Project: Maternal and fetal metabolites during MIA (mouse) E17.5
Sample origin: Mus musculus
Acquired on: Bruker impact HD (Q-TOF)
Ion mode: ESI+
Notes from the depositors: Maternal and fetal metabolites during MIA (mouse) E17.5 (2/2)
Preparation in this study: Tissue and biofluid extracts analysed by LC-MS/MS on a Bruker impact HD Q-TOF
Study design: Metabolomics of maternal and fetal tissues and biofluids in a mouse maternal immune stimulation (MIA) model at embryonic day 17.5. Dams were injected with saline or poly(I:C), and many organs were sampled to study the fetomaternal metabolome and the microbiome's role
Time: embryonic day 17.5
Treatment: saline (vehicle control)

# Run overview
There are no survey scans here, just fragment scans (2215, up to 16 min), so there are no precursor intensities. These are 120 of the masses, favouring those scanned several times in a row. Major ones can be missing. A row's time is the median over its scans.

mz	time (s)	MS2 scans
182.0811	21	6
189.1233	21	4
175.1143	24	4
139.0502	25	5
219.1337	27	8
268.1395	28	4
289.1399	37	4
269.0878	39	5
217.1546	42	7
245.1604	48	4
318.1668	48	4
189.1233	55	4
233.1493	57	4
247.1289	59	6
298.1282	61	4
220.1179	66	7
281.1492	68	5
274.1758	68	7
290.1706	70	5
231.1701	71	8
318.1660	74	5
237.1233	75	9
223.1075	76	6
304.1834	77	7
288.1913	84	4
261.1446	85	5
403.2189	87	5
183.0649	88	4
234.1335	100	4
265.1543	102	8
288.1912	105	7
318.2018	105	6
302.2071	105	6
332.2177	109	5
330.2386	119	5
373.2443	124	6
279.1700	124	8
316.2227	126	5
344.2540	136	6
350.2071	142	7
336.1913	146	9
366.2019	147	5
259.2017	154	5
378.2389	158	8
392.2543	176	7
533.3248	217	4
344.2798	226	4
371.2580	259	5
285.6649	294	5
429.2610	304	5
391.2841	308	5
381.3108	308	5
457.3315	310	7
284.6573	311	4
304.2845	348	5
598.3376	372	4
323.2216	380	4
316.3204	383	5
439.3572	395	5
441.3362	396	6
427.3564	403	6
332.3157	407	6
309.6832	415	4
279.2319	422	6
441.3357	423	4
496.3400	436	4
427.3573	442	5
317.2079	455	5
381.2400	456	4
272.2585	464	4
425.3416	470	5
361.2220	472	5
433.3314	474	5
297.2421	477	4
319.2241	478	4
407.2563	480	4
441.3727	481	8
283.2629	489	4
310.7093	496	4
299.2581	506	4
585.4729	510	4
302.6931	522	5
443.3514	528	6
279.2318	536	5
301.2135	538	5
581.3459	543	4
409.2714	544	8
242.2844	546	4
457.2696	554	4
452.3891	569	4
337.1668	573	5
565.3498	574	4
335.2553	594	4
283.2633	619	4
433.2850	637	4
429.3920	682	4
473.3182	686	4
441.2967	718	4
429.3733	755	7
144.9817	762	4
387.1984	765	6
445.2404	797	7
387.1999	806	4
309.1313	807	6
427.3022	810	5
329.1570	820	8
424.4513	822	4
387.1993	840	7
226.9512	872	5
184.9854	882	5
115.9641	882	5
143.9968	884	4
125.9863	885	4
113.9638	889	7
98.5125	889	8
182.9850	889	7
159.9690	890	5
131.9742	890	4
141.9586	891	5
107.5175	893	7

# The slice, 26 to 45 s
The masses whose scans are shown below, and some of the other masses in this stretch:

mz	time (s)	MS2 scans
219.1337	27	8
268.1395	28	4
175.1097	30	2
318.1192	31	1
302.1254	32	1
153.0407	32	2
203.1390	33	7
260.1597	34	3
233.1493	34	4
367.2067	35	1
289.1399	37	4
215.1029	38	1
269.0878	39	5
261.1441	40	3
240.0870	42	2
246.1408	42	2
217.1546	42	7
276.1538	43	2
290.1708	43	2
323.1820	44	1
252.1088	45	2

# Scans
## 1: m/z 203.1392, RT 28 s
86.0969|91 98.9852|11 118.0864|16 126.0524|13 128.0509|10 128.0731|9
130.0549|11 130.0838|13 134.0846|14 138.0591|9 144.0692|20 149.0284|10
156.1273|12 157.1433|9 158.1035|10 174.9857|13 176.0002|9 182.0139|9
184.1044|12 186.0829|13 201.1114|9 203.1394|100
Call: Best ion formula, uncertain: C9H19N2O3+.

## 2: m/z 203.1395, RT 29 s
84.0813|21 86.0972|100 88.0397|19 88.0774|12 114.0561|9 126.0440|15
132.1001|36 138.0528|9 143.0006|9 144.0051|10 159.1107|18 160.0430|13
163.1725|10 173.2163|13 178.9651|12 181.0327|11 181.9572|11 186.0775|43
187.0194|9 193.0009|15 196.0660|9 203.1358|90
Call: Small ions: 88.0397 C3H6NO2+, 84.0813 C5H10N+. Often a marker: 84.0813 (lysine or pipecolate immonium); isomers are possible. No formula scored well. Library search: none.

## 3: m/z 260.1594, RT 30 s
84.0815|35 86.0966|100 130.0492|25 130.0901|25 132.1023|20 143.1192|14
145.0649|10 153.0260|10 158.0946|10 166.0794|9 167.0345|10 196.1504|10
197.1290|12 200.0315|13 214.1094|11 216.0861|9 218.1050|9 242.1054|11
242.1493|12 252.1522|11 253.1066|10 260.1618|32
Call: Best ion formula, uncertain: C11H22N3O4+. This ion alone may not settle the call. Estimated probability 0.75.
Peak formulas, by exact mass: 260.1618 = C11H22N3O4+ precursor; 242.1493 = C11H20N3O3+; 197.1290 = C10H17N2O2+; 145.0649 = C10H9O+; 132.1023 = C6H14NO2+; 130.0492 = C5H8NO3+; 86.0966 = C5H12N+; 84.0815 = C5H10N+

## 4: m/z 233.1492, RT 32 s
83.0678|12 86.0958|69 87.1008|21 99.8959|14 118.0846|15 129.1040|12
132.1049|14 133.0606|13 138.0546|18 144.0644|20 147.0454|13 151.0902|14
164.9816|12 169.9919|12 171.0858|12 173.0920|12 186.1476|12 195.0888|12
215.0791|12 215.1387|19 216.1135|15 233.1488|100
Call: Best ion formula, uncertain: C10H21N2O4+.

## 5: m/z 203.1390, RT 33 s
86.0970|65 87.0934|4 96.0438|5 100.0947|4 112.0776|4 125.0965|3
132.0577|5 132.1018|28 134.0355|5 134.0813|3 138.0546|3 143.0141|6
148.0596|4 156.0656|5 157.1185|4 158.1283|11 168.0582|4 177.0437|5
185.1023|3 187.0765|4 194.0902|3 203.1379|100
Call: Ion C9H19N2O3+, likely [M+H]+ of C9H18N2O3; structure open. Estimated probability 0.93. Likely class: Carboxylic acids and derivatives.
Possible structures for C9H18N2O3 [M+H]+ (probability): 0.15 Ala-Ile, CCC(C)C(NC(=O)C(C)N)C(=O)O; 0.07 Ala-Leu, CC(C)CC(NC(=O)C(C)N)C(=O)O; 0.04 Leu-ala, CC(C)CC(N)C(=O)NC(C)C(=O)O; 0.74 not listed
Peak formulas, by exact mass: 203.1379 = C9H19N2O3+ precursor; 134.0813 = C5H12NO3+; 132.1018 = C6H14NO2+; 125.0965 = C8H13O+; 96.0438 = C5H6NO+; 86.0970 = C5H12N+

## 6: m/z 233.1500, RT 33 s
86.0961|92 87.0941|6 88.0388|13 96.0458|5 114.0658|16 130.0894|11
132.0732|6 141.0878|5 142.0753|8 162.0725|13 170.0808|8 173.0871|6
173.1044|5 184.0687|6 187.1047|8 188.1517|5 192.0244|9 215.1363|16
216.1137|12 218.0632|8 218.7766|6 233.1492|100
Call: Best ion formula, uncertain: C10H21N2O4+. Estimated probability 0.59. Likely class: Carboxylic acids and derivatives.
Peak formulas, by exact mass: 233.1492 = C10H21N2O4+ precursor; 170.0808 = C8H12NO3+; 88.0388 = C3H6NO2+; 86.0961 = C5H12N+

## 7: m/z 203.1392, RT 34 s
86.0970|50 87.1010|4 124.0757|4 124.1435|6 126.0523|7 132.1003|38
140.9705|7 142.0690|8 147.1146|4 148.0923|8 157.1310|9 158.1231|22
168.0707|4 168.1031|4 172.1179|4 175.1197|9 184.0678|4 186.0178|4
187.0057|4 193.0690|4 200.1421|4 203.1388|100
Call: Ion C9H19N2O3+, likely [M+H]+ of C9H18N2O3; structure open.

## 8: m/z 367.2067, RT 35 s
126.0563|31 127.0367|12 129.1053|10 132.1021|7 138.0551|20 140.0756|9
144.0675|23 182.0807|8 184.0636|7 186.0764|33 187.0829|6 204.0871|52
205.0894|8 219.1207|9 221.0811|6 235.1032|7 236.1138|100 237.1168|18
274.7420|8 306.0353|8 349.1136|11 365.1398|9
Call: Small ions: 138.0551 C7H8NO2+, 132.1021 C6H14NO2+. Tentative formulas, best first: C15H31N2O8+ 0.11. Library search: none.

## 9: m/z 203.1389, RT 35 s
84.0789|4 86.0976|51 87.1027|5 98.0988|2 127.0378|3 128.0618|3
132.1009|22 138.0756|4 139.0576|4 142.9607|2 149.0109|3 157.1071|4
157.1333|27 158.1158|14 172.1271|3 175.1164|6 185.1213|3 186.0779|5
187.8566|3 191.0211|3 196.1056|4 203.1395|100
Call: Ion C9H19N2O3+, likely [M+H]+ of C9H18N2O3; structure open.

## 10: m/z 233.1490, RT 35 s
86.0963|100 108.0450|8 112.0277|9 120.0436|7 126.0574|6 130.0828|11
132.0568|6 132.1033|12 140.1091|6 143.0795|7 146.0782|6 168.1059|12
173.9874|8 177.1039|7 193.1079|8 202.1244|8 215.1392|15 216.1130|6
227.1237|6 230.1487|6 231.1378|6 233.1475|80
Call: Precursor loses H2O to 215.1392. Small ions: 86.0963 C5H12N+. Often a marker: 86.0963 (leucine or isoleucine immonium); isomers are possible. Tentative formulas, best first: C10H21N2O4+ 0.34. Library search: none.

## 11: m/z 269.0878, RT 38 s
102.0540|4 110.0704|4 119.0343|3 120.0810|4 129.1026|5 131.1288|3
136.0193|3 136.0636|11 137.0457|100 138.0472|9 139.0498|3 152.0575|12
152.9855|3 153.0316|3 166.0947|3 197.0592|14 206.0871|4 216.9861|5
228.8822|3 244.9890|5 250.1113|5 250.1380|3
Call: Ion C10H13N4O5+, likely [M+H]+ of C10H12N4O5; structure open. Estimated probability 0.89. Likely class: Purine nucleosides.
Possible structures for C10H12N4O5 [M+H]+ (probability): 0.24 Allopurinol riboside, OCC1OC(n2ncc3c(O)ncnc32)C(O)C1O; 0.04 2-(6-hydroxypurin-9-yl)oxane-3,4,5-triol, Oc1ncnc2c1ncn2C1OCC(O)C(O)C1O; 0.72 not listed
Peak formulas, by exact mass: 152.0575 = C7H8N2O2+•; 137.0457 = C5H5N4O+; 136.0636 = C7H8N2O+•; 120.0810 = C8H10N+; 110.0704 = C5H8N3+

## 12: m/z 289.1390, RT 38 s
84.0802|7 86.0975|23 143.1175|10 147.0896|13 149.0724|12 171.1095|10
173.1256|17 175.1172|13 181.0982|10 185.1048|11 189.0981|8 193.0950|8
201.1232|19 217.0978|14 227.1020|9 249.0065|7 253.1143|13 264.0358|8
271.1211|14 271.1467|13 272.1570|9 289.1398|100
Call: Small ions: 84.0802 C5H10N+. Often a marker: 84.0802 (lysine or pipecolate immonium); isomers are possible. No formula scored well. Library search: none.

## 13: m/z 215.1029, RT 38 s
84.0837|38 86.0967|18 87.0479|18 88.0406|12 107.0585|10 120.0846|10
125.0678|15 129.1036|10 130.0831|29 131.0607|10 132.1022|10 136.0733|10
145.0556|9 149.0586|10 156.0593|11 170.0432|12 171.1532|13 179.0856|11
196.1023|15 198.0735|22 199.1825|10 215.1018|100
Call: Precursor loses C3H2O3 to 129.1036. Small ions: 132.1022 C6H14NO2+, 86.0967 C5H12N+. Often a marker: 86.0967 (leucine or isoleucine immonium); isomers are possible. No formula scored well. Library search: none.

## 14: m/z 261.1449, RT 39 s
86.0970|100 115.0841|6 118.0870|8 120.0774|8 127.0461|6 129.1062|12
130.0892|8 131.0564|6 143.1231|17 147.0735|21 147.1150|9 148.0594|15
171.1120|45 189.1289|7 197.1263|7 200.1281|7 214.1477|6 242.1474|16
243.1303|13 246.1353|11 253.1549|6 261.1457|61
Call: Ion C11H21N2O5+, likely [M+H]+ of C11H20N2O5; structure open. Estimated probability 0.82. Likely class: Carboxylic acids and derivatives.
Peak formulas, by exact mass: 261.1457 = C11H21N2O5+ precursor; 200.1281 = C10H18NO3+; 171.1120 = C8H15N2O2+; 148.0594 = C5H10NO4+; 118.0870 = C5H12NO2+; 86.0970 = C5H12N+

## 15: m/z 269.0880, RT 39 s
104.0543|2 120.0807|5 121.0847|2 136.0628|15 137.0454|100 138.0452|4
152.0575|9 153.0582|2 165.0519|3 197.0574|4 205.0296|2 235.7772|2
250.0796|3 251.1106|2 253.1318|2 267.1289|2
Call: [M+H]+ of C10H12N4O5; best candidate, uncertain: Inosine, O=c1nc[nH]c2c1ncn2C1OC(CO)C(O)C1O. Estimated probability 0.70.
Possible structures for C10H12N4O5 [M+H]+ (probability): 0.70 Inosine, O=c1nc[nH]c2c1ncn2C1OC(CO)C(O)C1O; 0.11 Allopurinol riboside, OCC1OC(n2ncc3c(O)ncnc32)C(O)C1O; 0.19 not listed
Peak formulas, by exact mass: 137.0454 = C5H5N4O+; 136.0628 = C7H8N2O+•; 120.0807 = C8H10N+

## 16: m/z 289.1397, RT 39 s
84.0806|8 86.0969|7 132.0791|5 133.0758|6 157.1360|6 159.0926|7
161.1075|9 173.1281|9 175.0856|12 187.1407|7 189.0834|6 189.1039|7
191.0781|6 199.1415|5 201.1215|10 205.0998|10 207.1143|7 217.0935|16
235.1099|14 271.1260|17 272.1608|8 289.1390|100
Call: Small ions: 86.0969 C5H12N+, 84.0806 C5H10N+. Often a marker: 86.0969 (leucine or isoleucine immonium), 84.0806 (lysine or pipecolate immonium); isomers are possible. No formula scored well. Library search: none.

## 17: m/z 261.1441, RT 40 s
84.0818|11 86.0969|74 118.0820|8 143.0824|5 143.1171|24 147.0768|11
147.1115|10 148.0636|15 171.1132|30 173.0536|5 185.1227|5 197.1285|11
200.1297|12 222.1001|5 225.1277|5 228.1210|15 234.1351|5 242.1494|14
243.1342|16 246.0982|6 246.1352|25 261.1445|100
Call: Ion C11H21N2O5+, likely [M+H]+ of C11H20N2O5; structure open. Estimated probability 0.72. Likely class: Carboxylic acids and derivatives.
Peak formulas, by exact mass: 261.1445 = C11H21N2O5+ precursor; 243.1342 = C11H19N2O4+; 197.1285 = C10H17N2O2+; 171.1132 = C8H15N2O2+; 148.0636 = C8H8N2O+•; 147.0768 = C5H11N2O3+; 143.1171 = C7H15N2O+; 86.0969 = C5H12N+

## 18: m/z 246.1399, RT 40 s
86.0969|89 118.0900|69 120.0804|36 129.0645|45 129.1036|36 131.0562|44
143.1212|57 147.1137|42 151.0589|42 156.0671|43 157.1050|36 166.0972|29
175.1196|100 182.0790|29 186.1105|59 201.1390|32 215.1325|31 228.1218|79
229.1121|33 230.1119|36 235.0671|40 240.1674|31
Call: No formula scored well. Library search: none.

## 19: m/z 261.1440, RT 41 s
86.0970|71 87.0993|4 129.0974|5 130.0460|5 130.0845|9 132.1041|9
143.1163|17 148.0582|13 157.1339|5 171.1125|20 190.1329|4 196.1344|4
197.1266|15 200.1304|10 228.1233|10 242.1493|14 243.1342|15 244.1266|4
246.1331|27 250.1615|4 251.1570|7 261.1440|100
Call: Ion C11H21N2O5+, likely [M+H]+ of C11H20N2O5; structure open.

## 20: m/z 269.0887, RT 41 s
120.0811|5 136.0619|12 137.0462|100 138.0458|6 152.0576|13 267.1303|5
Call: [M+H]+ of C10H12N4O5, probably Inosine, O=c1nc[nH]c2c1ncn2C1OC(CO)C(O)C1O. Estimated probability 0.89. Likely class: Purine nucleosides.
Possible structures for C10H12N4O5 [M+H]+ (probability): 0.89 Inosine, O=c1nc[nH]c2c1ncn2C1OC(CO)C(O)C1O; 0.11 not listed
Peak formulas, by exact mass: 152.0576 = C7H8N2O2+•; 137.0462 = C5H5N4O+ (piece *n1cnc2c(=O)nc[nH]c21); 120.0811 = C8H10N+

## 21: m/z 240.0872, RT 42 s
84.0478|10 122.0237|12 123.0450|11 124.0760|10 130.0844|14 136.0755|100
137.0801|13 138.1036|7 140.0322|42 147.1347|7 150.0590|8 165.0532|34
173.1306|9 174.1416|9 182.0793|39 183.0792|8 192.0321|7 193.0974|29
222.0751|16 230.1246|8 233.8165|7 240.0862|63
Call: Best ion formula, uncertain: C11H14NO5+.

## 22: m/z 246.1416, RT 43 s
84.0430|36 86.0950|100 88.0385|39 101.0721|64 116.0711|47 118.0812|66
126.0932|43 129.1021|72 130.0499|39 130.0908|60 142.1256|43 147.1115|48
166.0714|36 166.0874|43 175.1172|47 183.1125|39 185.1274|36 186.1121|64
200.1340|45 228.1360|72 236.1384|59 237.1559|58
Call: No formula scored well. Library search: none.

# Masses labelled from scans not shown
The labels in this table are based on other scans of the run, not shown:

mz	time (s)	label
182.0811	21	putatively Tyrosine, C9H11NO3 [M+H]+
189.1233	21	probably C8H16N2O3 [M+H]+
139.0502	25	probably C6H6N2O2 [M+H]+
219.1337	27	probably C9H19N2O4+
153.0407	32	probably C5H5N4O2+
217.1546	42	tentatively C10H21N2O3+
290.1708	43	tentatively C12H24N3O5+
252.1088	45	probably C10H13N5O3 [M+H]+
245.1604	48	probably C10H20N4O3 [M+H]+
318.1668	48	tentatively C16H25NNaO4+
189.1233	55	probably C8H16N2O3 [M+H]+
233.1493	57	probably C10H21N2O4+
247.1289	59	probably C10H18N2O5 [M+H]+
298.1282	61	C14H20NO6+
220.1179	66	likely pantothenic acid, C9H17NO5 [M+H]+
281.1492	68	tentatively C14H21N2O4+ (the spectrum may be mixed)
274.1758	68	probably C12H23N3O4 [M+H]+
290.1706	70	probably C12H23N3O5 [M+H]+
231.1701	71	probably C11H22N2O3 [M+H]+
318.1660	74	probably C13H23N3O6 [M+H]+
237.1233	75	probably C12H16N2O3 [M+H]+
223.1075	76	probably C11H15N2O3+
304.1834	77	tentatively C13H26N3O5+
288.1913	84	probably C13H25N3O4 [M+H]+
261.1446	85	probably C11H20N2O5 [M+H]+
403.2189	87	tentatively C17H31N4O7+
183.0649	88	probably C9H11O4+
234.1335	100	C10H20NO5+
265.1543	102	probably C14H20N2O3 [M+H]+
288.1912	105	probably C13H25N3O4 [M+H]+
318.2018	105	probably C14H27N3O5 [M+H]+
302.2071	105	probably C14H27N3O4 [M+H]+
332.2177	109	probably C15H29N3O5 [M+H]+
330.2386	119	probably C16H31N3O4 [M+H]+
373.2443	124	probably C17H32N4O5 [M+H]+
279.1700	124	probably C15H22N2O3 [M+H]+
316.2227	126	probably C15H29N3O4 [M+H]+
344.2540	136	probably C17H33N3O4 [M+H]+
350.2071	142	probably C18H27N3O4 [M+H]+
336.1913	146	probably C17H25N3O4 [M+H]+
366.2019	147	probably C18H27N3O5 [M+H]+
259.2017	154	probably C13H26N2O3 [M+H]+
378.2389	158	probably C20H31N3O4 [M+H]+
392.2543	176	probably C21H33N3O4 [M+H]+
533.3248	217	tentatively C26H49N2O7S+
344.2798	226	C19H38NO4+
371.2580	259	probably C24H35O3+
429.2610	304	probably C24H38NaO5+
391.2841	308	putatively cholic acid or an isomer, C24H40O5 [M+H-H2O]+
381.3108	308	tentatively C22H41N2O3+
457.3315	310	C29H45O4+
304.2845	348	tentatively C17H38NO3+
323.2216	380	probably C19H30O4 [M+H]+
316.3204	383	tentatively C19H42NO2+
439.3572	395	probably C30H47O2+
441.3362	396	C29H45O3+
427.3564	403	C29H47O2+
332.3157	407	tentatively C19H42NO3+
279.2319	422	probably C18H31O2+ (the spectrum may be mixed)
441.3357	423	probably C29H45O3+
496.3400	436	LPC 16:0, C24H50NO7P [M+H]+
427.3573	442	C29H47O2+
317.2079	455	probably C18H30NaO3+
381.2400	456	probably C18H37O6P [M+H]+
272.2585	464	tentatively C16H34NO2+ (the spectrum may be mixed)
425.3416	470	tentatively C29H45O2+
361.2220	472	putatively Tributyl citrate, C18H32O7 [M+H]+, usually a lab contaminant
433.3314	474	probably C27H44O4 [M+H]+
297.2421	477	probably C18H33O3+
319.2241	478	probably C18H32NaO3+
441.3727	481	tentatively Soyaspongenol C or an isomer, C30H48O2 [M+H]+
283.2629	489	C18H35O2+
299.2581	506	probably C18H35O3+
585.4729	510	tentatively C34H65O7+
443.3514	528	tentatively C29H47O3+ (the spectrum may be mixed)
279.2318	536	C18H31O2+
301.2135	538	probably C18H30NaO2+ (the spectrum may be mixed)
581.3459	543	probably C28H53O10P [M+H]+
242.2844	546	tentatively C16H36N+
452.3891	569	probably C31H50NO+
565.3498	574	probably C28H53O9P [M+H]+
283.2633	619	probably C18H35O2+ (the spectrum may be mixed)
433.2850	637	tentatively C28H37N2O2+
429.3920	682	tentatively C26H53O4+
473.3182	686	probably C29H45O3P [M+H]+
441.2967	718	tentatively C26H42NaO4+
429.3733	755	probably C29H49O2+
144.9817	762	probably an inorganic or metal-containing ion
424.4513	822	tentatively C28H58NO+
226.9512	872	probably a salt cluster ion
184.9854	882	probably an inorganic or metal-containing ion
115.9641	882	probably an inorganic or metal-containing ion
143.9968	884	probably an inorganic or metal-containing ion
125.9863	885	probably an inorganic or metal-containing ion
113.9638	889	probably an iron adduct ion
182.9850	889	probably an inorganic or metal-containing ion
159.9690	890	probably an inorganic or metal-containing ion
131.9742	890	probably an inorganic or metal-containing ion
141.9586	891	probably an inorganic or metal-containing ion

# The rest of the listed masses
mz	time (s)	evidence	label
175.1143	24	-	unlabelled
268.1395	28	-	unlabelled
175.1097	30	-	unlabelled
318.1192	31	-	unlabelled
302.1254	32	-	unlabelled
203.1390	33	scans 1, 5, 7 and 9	probably C9H18N2O3 [M+H]+
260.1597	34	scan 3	tentatively C11H22N3O4+
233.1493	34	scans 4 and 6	tentatively C10H21N2O4+
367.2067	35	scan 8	unlabelled
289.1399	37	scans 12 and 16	unlabelled
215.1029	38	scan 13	unlabelled
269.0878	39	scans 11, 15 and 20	likely Inosine, C10H12N4O5 [M+H]+
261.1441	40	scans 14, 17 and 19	probably C11H20N2O5 [M+H]+
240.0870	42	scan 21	tentatively C11H14NO5+
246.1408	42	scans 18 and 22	unlabelled
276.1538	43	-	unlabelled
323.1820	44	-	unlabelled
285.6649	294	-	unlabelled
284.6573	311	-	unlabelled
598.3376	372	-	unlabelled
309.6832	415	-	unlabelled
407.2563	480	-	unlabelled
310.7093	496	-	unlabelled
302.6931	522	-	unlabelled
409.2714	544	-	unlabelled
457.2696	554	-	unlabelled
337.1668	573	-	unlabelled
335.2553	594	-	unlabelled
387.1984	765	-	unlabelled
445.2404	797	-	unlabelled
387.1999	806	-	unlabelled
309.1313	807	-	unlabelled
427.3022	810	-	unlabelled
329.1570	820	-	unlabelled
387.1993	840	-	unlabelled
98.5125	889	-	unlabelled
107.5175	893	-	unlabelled